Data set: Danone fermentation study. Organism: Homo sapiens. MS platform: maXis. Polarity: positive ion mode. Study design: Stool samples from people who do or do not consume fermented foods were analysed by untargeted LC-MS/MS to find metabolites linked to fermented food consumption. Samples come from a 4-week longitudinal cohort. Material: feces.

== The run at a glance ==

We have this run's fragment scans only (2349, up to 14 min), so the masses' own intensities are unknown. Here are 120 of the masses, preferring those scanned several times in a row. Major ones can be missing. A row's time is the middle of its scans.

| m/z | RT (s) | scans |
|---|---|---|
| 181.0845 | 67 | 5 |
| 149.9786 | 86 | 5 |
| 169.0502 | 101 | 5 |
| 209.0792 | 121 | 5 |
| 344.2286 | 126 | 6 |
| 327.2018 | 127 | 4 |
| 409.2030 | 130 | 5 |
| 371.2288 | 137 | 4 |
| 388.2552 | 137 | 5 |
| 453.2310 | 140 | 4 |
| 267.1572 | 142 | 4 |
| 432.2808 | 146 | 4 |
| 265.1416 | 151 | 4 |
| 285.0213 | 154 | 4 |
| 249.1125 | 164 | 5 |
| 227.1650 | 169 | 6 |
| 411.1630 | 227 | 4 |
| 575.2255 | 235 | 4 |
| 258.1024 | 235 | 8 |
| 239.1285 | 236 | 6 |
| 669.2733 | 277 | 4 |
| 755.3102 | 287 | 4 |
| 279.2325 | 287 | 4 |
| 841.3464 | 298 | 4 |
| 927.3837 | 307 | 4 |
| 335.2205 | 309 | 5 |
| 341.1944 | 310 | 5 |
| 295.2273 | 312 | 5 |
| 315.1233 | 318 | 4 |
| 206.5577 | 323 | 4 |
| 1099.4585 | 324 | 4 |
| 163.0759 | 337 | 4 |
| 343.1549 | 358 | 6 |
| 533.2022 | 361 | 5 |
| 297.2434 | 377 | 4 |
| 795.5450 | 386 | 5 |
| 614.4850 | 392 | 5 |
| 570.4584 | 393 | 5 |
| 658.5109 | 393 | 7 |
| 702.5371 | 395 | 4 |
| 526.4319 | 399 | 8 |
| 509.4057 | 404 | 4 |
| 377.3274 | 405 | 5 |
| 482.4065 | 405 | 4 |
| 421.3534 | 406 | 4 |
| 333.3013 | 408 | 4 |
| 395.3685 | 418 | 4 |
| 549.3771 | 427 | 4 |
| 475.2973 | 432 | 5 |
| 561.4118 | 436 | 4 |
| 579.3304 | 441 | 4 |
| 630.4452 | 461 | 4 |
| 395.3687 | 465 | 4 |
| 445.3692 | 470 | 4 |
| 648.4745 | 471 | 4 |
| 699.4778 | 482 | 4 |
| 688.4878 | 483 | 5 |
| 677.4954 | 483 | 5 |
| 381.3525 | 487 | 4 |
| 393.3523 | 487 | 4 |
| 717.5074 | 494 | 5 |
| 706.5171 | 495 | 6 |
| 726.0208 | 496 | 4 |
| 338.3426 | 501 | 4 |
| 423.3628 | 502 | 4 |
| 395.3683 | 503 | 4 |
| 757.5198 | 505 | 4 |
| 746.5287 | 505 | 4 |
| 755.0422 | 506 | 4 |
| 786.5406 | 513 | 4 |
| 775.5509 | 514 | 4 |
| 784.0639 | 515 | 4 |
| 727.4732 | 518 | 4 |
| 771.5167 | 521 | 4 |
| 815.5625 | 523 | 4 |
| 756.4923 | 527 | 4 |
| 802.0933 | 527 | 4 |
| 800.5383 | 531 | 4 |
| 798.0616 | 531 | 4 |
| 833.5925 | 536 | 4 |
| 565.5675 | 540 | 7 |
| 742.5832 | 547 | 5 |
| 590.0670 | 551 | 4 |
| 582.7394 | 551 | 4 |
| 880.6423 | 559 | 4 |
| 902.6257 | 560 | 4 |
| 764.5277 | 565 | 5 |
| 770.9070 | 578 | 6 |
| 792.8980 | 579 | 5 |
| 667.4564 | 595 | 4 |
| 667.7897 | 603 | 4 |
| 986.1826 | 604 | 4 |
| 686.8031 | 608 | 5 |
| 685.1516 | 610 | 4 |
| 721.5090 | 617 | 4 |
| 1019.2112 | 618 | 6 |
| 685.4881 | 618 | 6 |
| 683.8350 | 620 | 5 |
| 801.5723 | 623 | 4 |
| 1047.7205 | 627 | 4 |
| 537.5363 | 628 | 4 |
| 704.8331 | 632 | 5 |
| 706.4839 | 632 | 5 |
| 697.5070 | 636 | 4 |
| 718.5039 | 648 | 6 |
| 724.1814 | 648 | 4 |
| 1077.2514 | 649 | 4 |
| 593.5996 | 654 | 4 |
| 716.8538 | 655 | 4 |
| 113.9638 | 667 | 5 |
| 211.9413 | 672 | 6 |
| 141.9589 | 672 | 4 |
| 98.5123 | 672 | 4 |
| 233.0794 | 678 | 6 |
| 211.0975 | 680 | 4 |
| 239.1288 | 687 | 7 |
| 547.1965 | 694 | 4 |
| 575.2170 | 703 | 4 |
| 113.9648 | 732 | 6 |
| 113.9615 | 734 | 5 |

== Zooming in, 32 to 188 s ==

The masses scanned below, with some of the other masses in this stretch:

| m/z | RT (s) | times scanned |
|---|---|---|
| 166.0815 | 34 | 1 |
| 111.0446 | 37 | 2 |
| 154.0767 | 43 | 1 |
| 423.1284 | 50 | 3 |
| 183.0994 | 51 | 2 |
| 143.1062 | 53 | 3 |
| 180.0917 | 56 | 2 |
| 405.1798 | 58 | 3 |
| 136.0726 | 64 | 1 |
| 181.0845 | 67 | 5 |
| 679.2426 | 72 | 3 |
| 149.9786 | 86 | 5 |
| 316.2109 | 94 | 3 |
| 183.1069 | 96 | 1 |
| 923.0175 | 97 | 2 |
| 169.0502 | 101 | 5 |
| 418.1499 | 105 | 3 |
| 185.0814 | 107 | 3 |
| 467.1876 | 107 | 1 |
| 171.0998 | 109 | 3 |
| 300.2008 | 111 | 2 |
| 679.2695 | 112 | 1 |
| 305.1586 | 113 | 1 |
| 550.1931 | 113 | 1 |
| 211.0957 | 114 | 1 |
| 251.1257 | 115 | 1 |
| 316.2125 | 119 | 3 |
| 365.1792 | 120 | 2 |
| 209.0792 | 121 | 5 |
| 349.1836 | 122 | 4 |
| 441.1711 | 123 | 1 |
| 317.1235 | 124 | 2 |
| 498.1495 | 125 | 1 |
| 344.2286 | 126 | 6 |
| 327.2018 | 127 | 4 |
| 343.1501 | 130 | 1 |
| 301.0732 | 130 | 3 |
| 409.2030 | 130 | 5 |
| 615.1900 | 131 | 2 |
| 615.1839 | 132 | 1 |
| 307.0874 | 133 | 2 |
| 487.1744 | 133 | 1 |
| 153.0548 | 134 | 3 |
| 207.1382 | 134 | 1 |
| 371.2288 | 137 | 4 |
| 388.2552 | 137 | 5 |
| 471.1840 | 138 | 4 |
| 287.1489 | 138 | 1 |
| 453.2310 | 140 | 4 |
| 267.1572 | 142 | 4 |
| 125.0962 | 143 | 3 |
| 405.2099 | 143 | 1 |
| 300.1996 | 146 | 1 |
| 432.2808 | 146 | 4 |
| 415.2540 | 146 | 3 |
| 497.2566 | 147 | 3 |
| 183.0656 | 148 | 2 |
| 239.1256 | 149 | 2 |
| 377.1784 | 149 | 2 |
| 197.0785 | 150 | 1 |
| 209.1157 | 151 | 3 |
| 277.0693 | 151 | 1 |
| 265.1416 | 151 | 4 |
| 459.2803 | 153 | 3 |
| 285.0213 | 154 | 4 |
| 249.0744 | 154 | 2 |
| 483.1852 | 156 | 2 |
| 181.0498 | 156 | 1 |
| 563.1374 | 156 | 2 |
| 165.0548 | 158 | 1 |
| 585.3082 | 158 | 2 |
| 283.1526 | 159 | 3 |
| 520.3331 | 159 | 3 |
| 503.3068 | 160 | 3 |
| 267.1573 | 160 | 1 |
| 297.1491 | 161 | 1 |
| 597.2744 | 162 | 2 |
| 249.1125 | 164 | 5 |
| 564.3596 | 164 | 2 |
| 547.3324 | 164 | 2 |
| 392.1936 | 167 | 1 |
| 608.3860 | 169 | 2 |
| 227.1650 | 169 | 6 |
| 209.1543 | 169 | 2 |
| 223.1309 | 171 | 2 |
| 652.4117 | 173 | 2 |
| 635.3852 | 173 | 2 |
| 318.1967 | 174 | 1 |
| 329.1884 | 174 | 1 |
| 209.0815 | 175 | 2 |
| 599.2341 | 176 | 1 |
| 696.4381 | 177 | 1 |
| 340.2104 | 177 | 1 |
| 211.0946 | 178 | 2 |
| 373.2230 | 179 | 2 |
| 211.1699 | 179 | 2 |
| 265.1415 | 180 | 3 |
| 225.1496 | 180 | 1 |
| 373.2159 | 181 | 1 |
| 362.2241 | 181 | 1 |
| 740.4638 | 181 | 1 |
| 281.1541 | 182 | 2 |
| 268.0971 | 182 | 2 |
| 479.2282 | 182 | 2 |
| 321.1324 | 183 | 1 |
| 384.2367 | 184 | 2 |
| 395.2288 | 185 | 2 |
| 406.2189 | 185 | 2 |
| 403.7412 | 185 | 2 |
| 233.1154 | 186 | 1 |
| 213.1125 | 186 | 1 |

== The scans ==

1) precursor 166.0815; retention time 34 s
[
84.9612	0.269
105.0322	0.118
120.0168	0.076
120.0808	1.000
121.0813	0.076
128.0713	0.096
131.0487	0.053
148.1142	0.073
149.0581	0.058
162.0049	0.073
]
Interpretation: No formula scored well. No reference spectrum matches.

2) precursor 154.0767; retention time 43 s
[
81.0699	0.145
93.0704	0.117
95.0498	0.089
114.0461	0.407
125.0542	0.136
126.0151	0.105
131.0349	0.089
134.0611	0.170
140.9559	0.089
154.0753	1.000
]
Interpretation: By mass alone: 93.0704 C7H9+. No formula scored well. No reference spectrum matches.

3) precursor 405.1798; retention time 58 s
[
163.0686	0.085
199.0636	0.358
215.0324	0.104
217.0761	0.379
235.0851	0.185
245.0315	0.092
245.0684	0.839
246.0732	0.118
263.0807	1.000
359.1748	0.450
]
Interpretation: Ion formula probably C24H25N2O4+. This scan alone may not settle the call.
Assigned peaks: 199.0636 C12H9NO2+•; 215.0324 C12H7O4+; 217.0761 C15H9N2+; 235.0851 C15H11N2O+; 245.0684 C13H11NO4+•; 263.0807 C16H11N2O2+; 359.1748 C23H23N2O2+ loss of CH2O2

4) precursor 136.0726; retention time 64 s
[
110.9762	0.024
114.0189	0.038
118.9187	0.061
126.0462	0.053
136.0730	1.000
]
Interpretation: Ion formula probably C6H11NNaO+. This scan alone may not settle the call.

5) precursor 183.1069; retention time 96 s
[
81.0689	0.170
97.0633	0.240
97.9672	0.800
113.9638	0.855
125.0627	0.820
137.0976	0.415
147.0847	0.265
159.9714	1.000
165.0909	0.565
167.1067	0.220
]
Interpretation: Reads as inorganic or metal-containing ion. This scan alone may not settle the call.

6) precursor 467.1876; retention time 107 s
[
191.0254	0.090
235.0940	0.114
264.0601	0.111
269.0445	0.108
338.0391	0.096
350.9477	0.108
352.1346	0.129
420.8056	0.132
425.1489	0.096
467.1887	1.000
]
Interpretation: Ion formula probably C21H32NaO10+. This scan alone may not settle the call.

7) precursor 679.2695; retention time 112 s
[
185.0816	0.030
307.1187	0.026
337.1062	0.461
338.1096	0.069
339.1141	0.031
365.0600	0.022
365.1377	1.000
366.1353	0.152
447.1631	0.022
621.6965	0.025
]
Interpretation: No formula scored well. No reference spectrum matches.

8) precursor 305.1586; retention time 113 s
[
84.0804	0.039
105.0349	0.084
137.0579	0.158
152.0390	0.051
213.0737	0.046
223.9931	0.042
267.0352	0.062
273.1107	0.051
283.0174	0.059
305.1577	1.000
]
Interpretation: By mass alone: 84.0804 C5H10N+. No formula scored well. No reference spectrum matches.

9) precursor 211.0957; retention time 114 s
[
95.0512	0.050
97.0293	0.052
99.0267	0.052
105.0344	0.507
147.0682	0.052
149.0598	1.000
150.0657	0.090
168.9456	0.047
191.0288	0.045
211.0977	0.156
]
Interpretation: [M+H]+ of C11H14O4, probably 2-(2-Hydroxyethoxy)ethyl benzoate, O=C(OCCOCCO)c1ccccc1. Class: Benzene and substituted derivatives. This scan alone may not settle the call.
Ranked candidates for C11H14O4 [M+H]+: 2-(2-Hydroxyethoxy)ethyl benzoate, O=C(OCCOCCO)c1ccccc1 (0.76); none of these (0.24)
Assigned peaks: 97.0293 C5H5O2+; 149.0598 C9H9O2+ loss of C2H6O2; 211.0977 C11H15O4+ (precursor)

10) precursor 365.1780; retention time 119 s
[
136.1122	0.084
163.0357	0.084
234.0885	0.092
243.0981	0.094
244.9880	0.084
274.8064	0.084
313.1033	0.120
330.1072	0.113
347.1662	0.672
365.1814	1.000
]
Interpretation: Precursor loses H2O to 347.1662. By mass alone: 136.1122 C9H14N+. No formula scored well. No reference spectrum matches.

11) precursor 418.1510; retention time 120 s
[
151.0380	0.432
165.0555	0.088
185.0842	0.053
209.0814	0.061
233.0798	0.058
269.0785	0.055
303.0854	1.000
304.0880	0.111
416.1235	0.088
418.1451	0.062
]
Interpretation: Ion formula probably C21H24NO8+. This scan alone may not settle the call.
Assigned peaks: 151.0380 C8H7O3+; 209.0814 C11H13O4+; 233.0798 C13H13O4+; 303.0854 C16H15O6+; 418.1451 C21H24NO8+ (precursor)

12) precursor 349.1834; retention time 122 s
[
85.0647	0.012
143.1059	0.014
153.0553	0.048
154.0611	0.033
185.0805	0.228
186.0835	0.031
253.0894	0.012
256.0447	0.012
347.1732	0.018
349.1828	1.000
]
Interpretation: Tentatively heptaethylene glycol, OCCOCCOCCOCCOCCOCCOCCO (C14H30O8, [M+Na]+). This ion alone may not settle the call.
Assigned peaks: 85.0647 C5H9O+; 143.1059 C8H15O2+; 153.0553 C8H9O3+; 185.0805 C9H13O4+; 349.1828 C14H30NaO8+ (precursor)

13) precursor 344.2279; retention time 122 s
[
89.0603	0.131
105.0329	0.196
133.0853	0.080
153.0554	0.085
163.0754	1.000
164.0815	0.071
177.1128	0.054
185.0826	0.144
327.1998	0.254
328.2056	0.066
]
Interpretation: Comes out with scan 12, and the two masses fit one molecule, C14H30O8, as [M+Na]+ there and [M+NH4]+ here. [M+NH4]+ of C14H30O8, probably heptaethylene glycol, OCCOCCOCCOCCOCCOCCOCCO.
Ranked candidates for C14H30O8 [M+NH4]+: heptaethylene glycol, OCCOCCOCCOCCOCCOCCOCCO (0.89); none of these (0.11)
Assigned peaks: 89.0603 C4H9O2+; 105.0329 C7H5O+; 133.0853 C6H13O3+; 153.0554 C8H9O3+; 163.0754 C10H11O2+; 177.1128 C8H17O4+; 327.1998 C14H31O8+ loss of NH3

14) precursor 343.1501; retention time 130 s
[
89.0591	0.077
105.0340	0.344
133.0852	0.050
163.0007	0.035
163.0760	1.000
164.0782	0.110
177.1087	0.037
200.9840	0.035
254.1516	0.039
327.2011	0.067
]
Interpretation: By mass alone: 89.0591 C4H9O2+. Ranked ion formulas (unconfirmed): C15H23N2O7+ 0.21. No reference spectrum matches.

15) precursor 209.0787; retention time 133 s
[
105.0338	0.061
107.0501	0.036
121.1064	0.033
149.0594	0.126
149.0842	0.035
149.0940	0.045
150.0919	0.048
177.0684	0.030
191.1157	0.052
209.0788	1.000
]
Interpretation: Ion formula probably C9H14NaO4+.

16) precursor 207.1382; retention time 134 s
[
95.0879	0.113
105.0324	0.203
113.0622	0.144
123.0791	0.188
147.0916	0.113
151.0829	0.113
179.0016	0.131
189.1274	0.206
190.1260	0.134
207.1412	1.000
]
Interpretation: Precursor loses H2O to 189.1274. By mass alone: 147.0916 C9H11N2+. No formula scored well. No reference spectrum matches.

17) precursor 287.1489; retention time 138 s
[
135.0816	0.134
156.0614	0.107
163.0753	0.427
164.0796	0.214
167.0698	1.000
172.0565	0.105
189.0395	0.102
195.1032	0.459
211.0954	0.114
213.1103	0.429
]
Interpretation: Ion formula probably C14H23O6+.

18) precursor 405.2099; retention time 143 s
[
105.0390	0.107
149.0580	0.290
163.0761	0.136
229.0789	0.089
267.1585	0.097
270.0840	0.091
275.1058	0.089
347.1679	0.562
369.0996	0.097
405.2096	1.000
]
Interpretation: No formula scored well. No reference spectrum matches.

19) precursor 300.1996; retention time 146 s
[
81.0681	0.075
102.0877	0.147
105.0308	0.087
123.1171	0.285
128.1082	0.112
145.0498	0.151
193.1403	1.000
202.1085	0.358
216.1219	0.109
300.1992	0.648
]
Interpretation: By mass alone: 123.1171 C9H15+. No formula scored well. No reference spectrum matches.

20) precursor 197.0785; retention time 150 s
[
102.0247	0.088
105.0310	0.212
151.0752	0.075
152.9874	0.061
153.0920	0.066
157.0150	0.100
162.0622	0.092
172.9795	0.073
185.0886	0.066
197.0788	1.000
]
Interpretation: Ion formula probably C8H14NaO4+. This scan alone may not settle the call.

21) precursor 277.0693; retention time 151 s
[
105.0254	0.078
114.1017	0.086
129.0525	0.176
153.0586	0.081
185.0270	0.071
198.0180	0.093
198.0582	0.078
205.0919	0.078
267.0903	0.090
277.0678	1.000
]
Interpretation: By mass alone: 114.1017 C5H12N3+. No formula scored well. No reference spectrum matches.

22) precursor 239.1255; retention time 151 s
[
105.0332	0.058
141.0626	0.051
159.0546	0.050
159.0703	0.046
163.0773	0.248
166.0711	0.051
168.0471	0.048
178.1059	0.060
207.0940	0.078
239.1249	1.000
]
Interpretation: Ion formula probably C11H20NaO4+. This scan alone may not settle the call.

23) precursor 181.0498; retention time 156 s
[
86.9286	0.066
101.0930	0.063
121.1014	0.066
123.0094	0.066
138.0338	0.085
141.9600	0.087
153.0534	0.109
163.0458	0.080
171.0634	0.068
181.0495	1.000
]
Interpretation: Ion formula probably C9H9O4+. This scan alone may not settle the call.

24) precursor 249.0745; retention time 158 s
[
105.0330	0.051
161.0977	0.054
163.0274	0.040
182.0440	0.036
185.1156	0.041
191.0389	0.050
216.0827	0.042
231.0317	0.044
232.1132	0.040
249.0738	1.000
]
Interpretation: Ion formula probably C11H14NaO5+. This scan alone may not settle the call.

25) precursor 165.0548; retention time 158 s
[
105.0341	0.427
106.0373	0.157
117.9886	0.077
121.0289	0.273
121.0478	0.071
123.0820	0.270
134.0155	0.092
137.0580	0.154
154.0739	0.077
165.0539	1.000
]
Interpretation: Ion formula probably C9H9O3+.

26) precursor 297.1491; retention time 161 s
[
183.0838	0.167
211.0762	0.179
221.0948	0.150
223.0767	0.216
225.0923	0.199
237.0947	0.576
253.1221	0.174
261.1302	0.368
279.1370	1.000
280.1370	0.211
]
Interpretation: Ion formula probably C19H21O3+.

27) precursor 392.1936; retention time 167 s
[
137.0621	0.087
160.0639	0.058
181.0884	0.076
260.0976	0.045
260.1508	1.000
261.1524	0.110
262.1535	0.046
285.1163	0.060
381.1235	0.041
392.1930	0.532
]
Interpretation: C18H26N5O5+; most likely C18H25N5O5 as [M+H]+. No structure assigned. Class: Purine nucleosides. This scan alone may not settle the call.
Ranked candidates for C18H25N5O5 [M+H]+: CCCCCC(O)c1cnc2c3ncn(C4OC(CO)C(O)C4O)c3ncn12 (in silico) (0.16); CCCCCC(O)C#Cc1nc(N)c2ncn(C3OC(CO)C(O)C3O)c2n1 (0.09); none of these (0.75)
Assigned peaks: 260.0976 C8H14N5O5+; 260.1508 C13H18N5O+; 392.1930 C18H26N5O5+ (precursor)

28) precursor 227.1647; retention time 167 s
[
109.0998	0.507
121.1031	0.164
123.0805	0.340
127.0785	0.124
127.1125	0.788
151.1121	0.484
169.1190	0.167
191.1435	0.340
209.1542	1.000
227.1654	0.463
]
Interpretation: C13H23O3+; most likely C13H22O3 as [M+H]+. No structure assigned.
Ranked candidates for C13H22O3 [M+H]+: 6,6-dimethyl-2,5,10-undecanetrione, CC(=O)CCCC(C)(C)C(=O)CCC(C)=O (0.19); none of these (0.81)
Assigned peaks: 123.0805 C8H11O+; 127.1125 C8H15O+; 151.1121 C10H15O+ loss of C3H8O2; 191.1435 C13H19O+ loss of 2 H2O; 209.1542 C13H21O2+ loss of H2O; 227.1654 C13H23O3+ (precursor)

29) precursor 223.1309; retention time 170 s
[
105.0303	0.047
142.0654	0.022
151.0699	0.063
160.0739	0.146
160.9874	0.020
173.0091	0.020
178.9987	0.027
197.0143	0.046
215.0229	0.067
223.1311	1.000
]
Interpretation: Ion formula probably C11H20NaO3+. This scan alone may not settle the call.

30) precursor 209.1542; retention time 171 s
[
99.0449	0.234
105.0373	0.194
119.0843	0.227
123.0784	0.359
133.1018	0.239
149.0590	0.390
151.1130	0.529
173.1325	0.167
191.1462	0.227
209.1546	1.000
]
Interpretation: Comes out with scan 28, and together they fit one molecule, C13H22O3, as [M+H]+ there and [M+H-H2O]+ here. The ion is then C13H21O2+.

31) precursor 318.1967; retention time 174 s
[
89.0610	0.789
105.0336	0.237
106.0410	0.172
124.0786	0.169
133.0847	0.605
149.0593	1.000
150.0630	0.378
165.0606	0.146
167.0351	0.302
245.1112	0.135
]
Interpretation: No formula scored well. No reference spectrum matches.

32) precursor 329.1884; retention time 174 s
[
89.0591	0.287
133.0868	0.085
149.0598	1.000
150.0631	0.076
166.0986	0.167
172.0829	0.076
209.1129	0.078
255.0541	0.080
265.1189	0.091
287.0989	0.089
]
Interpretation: By mass alone: 89.0591 C4H9O2+. No formula scored well. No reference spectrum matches.

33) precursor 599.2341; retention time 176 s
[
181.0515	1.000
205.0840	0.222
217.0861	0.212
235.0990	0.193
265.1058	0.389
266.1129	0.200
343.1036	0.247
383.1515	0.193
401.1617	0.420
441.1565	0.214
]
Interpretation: Ion formula probably C28H39O14+. This scan alone may not settle the call.

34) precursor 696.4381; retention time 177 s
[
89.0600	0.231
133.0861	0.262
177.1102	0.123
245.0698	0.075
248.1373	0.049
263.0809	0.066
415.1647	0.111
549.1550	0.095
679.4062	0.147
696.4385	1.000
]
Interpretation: Ion formula probably C30H66NO16+. This scan alone may not settle the call.

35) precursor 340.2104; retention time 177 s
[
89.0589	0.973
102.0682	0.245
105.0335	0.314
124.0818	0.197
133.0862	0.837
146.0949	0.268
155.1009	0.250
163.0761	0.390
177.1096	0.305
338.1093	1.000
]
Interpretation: By mass alone: 133.0862 C6H13O3+, 89.0589 C4H9O2+. No formula scored well. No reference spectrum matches.

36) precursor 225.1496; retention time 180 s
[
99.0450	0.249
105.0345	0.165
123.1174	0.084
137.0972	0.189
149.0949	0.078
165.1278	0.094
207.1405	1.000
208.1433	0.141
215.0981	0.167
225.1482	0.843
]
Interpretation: Ion formula C13H21O3+; adduct and structure open. This scan alone may not settle the call.

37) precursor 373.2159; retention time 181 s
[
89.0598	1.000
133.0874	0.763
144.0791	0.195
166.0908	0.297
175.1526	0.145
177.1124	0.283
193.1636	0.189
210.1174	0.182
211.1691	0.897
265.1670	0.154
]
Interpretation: By mass alone: 89.0598 C4H9O2+. No formula scored well. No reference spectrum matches.

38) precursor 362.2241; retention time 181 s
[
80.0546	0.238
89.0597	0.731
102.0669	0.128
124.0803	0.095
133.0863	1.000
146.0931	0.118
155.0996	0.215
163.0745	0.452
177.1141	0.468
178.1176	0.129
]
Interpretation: By mass alone: 133.0863 C6H13O3+, 89.0597 C4H9O2+. No formula scored well. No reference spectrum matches.

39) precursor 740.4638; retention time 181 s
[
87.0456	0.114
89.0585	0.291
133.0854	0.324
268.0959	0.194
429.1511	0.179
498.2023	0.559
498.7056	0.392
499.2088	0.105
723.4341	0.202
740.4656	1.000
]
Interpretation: Ion formula probably C32H70NO17+. This scan alone may not settle the call.
Assigned peaks: 133.0854 C6H13O3+; 268.0959 C16H14NO3+; 498.2023 C16H36NO16+; 723.4341 C32H67O17+ loss of NH3; 740.4656 C32H70NO17+ (precursor)

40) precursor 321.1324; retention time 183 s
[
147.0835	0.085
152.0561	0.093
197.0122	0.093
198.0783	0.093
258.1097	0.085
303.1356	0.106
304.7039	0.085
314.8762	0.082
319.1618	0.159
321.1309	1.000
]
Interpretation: Ion formula probably C17H21O6+. This scan alone may not settle the call.

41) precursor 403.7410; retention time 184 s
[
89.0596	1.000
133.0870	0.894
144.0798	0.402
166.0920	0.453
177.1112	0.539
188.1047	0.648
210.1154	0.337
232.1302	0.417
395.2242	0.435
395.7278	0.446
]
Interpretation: By mass alone: 144.0798 C10H10N+, 89.0596 C4H9O2+. No formula scored well. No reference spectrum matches.

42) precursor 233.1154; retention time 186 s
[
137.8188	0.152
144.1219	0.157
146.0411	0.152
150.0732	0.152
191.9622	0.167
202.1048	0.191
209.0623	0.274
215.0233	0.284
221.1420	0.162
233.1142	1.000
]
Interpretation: Ion formula probably C12H18NaO3+. This scan alone may not settle the call.

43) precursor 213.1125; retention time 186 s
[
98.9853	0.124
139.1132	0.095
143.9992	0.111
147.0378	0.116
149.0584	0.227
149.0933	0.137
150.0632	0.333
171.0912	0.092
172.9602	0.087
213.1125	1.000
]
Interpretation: Ion formula probably C11H17O4+. This scan alone may not settle the call.

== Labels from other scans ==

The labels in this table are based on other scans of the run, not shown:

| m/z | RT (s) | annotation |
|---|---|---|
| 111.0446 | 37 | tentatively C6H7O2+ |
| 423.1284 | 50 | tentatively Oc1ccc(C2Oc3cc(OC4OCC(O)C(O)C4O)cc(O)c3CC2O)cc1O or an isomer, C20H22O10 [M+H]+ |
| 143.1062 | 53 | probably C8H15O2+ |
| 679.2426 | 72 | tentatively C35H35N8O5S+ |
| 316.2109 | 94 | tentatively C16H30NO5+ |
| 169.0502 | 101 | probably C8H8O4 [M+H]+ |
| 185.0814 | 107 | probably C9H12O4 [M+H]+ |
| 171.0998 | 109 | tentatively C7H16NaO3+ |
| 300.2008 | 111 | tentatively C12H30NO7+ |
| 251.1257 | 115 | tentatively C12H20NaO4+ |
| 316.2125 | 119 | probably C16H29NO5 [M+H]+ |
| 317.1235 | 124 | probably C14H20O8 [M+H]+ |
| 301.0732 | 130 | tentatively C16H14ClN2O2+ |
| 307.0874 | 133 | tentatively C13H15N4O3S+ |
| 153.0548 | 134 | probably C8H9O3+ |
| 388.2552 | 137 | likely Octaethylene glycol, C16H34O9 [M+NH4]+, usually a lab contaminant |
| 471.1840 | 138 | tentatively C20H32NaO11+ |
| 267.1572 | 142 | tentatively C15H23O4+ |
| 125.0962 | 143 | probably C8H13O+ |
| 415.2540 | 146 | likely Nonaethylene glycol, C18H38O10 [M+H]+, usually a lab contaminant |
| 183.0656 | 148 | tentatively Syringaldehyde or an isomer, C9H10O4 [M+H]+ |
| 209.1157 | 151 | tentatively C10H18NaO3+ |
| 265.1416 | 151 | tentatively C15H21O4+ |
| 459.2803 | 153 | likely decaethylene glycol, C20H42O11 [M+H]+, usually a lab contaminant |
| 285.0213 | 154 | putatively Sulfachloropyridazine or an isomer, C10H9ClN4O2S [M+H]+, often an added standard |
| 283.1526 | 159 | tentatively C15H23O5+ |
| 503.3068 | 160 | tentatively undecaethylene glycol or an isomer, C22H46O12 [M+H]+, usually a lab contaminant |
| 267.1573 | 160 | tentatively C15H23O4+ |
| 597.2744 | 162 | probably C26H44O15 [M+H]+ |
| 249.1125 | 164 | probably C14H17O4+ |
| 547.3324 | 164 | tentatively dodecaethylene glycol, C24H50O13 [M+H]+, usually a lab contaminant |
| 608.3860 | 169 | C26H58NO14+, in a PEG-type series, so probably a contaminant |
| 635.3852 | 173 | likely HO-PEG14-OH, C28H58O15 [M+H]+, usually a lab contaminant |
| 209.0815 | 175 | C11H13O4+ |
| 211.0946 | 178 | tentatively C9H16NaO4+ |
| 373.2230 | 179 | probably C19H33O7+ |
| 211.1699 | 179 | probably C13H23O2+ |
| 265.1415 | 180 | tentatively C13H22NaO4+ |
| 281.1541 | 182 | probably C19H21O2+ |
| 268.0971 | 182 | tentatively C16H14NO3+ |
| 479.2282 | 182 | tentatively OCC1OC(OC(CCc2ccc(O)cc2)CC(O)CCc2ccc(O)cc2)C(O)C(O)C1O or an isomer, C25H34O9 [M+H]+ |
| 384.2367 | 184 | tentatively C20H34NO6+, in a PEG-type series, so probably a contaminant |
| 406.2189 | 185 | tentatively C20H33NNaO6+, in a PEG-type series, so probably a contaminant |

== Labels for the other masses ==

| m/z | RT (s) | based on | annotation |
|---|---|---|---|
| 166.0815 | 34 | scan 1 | not assigned |
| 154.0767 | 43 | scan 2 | not assigned |
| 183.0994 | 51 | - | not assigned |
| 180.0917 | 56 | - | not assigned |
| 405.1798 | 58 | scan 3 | tentatively C24H25N2O4+ |
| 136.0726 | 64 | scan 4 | tentatively C6H11NNaO+ |
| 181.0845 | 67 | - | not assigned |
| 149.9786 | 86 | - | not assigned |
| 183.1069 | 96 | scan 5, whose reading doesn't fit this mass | not assigned |
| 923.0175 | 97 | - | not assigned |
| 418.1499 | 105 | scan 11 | tentatively C21H24NO8+ |
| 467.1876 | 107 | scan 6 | tentatively C21H32NaO10+ |
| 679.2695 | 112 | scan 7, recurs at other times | not assigned (perhaps background, or a peak's tail) |
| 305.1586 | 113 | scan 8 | not assigned |
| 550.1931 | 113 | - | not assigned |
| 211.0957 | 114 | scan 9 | likely 2-(2-Hydroxyethoxy)ethyl benzoate, C11H14O4 [M+H]+, usually a lab contaminant |
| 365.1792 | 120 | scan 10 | not assigned |
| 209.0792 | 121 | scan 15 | tentatively C9H14NaO4+ |
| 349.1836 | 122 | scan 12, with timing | probably [M+Na]+ of the molecule that gives 344.2286 (likely heptaethylene glycol), usually a lab contaminant |
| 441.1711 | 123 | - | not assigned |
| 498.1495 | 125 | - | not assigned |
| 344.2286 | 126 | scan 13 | likely heptaethylene glycol, C14H30O8 [M+NH4]+, usually a lab contaminant |
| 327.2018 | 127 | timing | probably [M+H]+ of the molecule that gives 344.2286 (likely heptaethylene glycol), usually a lab contaminant |
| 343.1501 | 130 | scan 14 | not assigned |
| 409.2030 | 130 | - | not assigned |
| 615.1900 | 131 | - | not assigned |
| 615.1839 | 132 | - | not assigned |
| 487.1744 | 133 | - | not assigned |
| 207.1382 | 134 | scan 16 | not assigned |
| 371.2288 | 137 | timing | probably [M+H]+ of the molecule that gives 388.2552 (likely Octaethylene glycol), usually a lab contaminant |
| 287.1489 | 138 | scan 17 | tentatively C14H23O6+ |
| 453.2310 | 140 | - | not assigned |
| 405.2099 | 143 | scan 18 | not assigned |
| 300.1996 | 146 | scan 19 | not assigned |
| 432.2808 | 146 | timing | probably [M+NH4]+ of the molecule that gives 415.2540 (likely Nonaethylene glycol), usually a lab contaminant |
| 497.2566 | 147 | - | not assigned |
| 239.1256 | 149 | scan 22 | tentatively C11H20NaO4+ |
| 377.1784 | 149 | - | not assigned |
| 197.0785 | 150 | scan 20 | tentatively C8H14NaO4+ |
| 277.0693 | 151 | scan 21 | not assigned |
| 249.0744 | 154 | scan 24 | tentatively C11H14NaO5+ |
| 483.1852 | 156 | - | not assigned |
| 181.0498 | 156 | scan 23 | tentatively C9H9O4+ |
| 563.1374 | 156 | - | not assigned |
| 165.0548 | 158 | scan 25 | tentatively C9H9O3+ |
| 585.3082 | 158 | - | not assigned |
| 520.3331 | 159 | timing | probably [M+NH4]+ of the molecule that gives 503.3068 (tentatively undecaethylene glycol or an isomer), usually a lab contaminant |
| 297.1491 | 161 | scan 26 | tentatively C19H21O3+ |
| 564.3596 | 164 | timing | probably [M+NH4]+ of the molecule that gives 547.3324 (tentatively dodecaethylene glycol), usually a lab contaminant |
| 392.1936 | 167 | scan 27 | probably C18H25N5O5 [M+H]+ |
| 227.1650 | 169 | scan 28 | probably C13H22O3 [M+H]+ |
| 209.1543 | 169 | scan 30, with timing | probably [M+H-H2O]+ of the molecule that gives 227.1650 (C13H22O3) |
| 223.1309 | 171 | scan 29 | tentatively C11H20NaO3+ |
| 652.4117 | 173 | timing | probably [M+NH4]+ of the molecule that gives 635.3852 (likely HO-PEG14-OH), usually a lab contaminant |
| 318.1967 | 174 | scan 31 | not assigned |
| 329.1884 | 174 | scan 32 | not assigned |
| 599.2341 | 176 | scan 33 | tentatively C28H39O14+ |
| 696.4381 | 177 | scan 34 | tentatively C30H66NO16+, in a PEG-type series, so probably a contaminant |
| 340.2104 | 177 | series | likely an ethoxylated polymer, one of a series with steps of C2H4O |
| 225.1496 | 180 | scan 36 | probably C13H21O3+ |
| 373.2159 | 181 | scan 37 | not assigned |
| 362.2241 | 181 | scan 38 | not assigned |
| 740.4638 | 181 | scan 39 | tentatively C32H70NO17+, in a PEG-type series, so probably a contaminant |
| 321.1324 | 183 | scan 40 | tentatively C17H21O6+ |
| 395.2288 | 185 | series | likely an ethoxylated polymer, one of a series with steps of C2H4O |
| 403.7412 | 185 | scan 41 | not assigned |
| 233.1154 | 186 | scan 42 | tentatively C12H18NaO3+ |
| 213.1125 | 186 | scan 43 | tentatively C11H17O4+ |

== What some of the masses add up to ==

- At 126 s, 3 masses probably come from one molecule, likely heptaethylene glycol (C14H30O8), usually a lab contaminant: 344.2286 [M+NH4]+, 327.2018 [M+H]+ and 349.1836 [M+Na]+.
- At 137 s, 2 masses probably come from one molecule, likely Octaethylene glycol (C16H34O9), usually a lab contaminant: 388.2552 [M+NH4]+ and 371.2288 [M+H]+.
- At 146 s, 2 masses probably come from one molecule, likely Nonaethylene glycol (C18H38O10), usually a lab contaminant: 415.2540 [M+H]+ and 432.2808 [M+NH4]+.
- At 160 s, 2 masses probably come from one molecule, tentatively undecaethylene glycol or an isomer (C22H46O12), usually a lab contaminant: 503.3068 [M+H]+ and 520.3331 [M+NH4]+.
- At 164 s, 2 masses probably come from one molecule, tentatively dodecaethylene glycol (C24H50O13), usually a lab contaminant: 547.3324 [M+H]+ and 564.3596 [M+NH4]+.
- At 169 s, 2 masses probably come from one molecule, C13H22O3: 227.1650 [M+H]+ and 209.1543 [M+H-H2O]+.
- At 173 s, 2 masses probably come from one molecule, likely HO-PEG14-OH (C28H58O15), usually a lab contaminant: 635.3852 [M+H]+ and 652.4117 [M+NH4]+.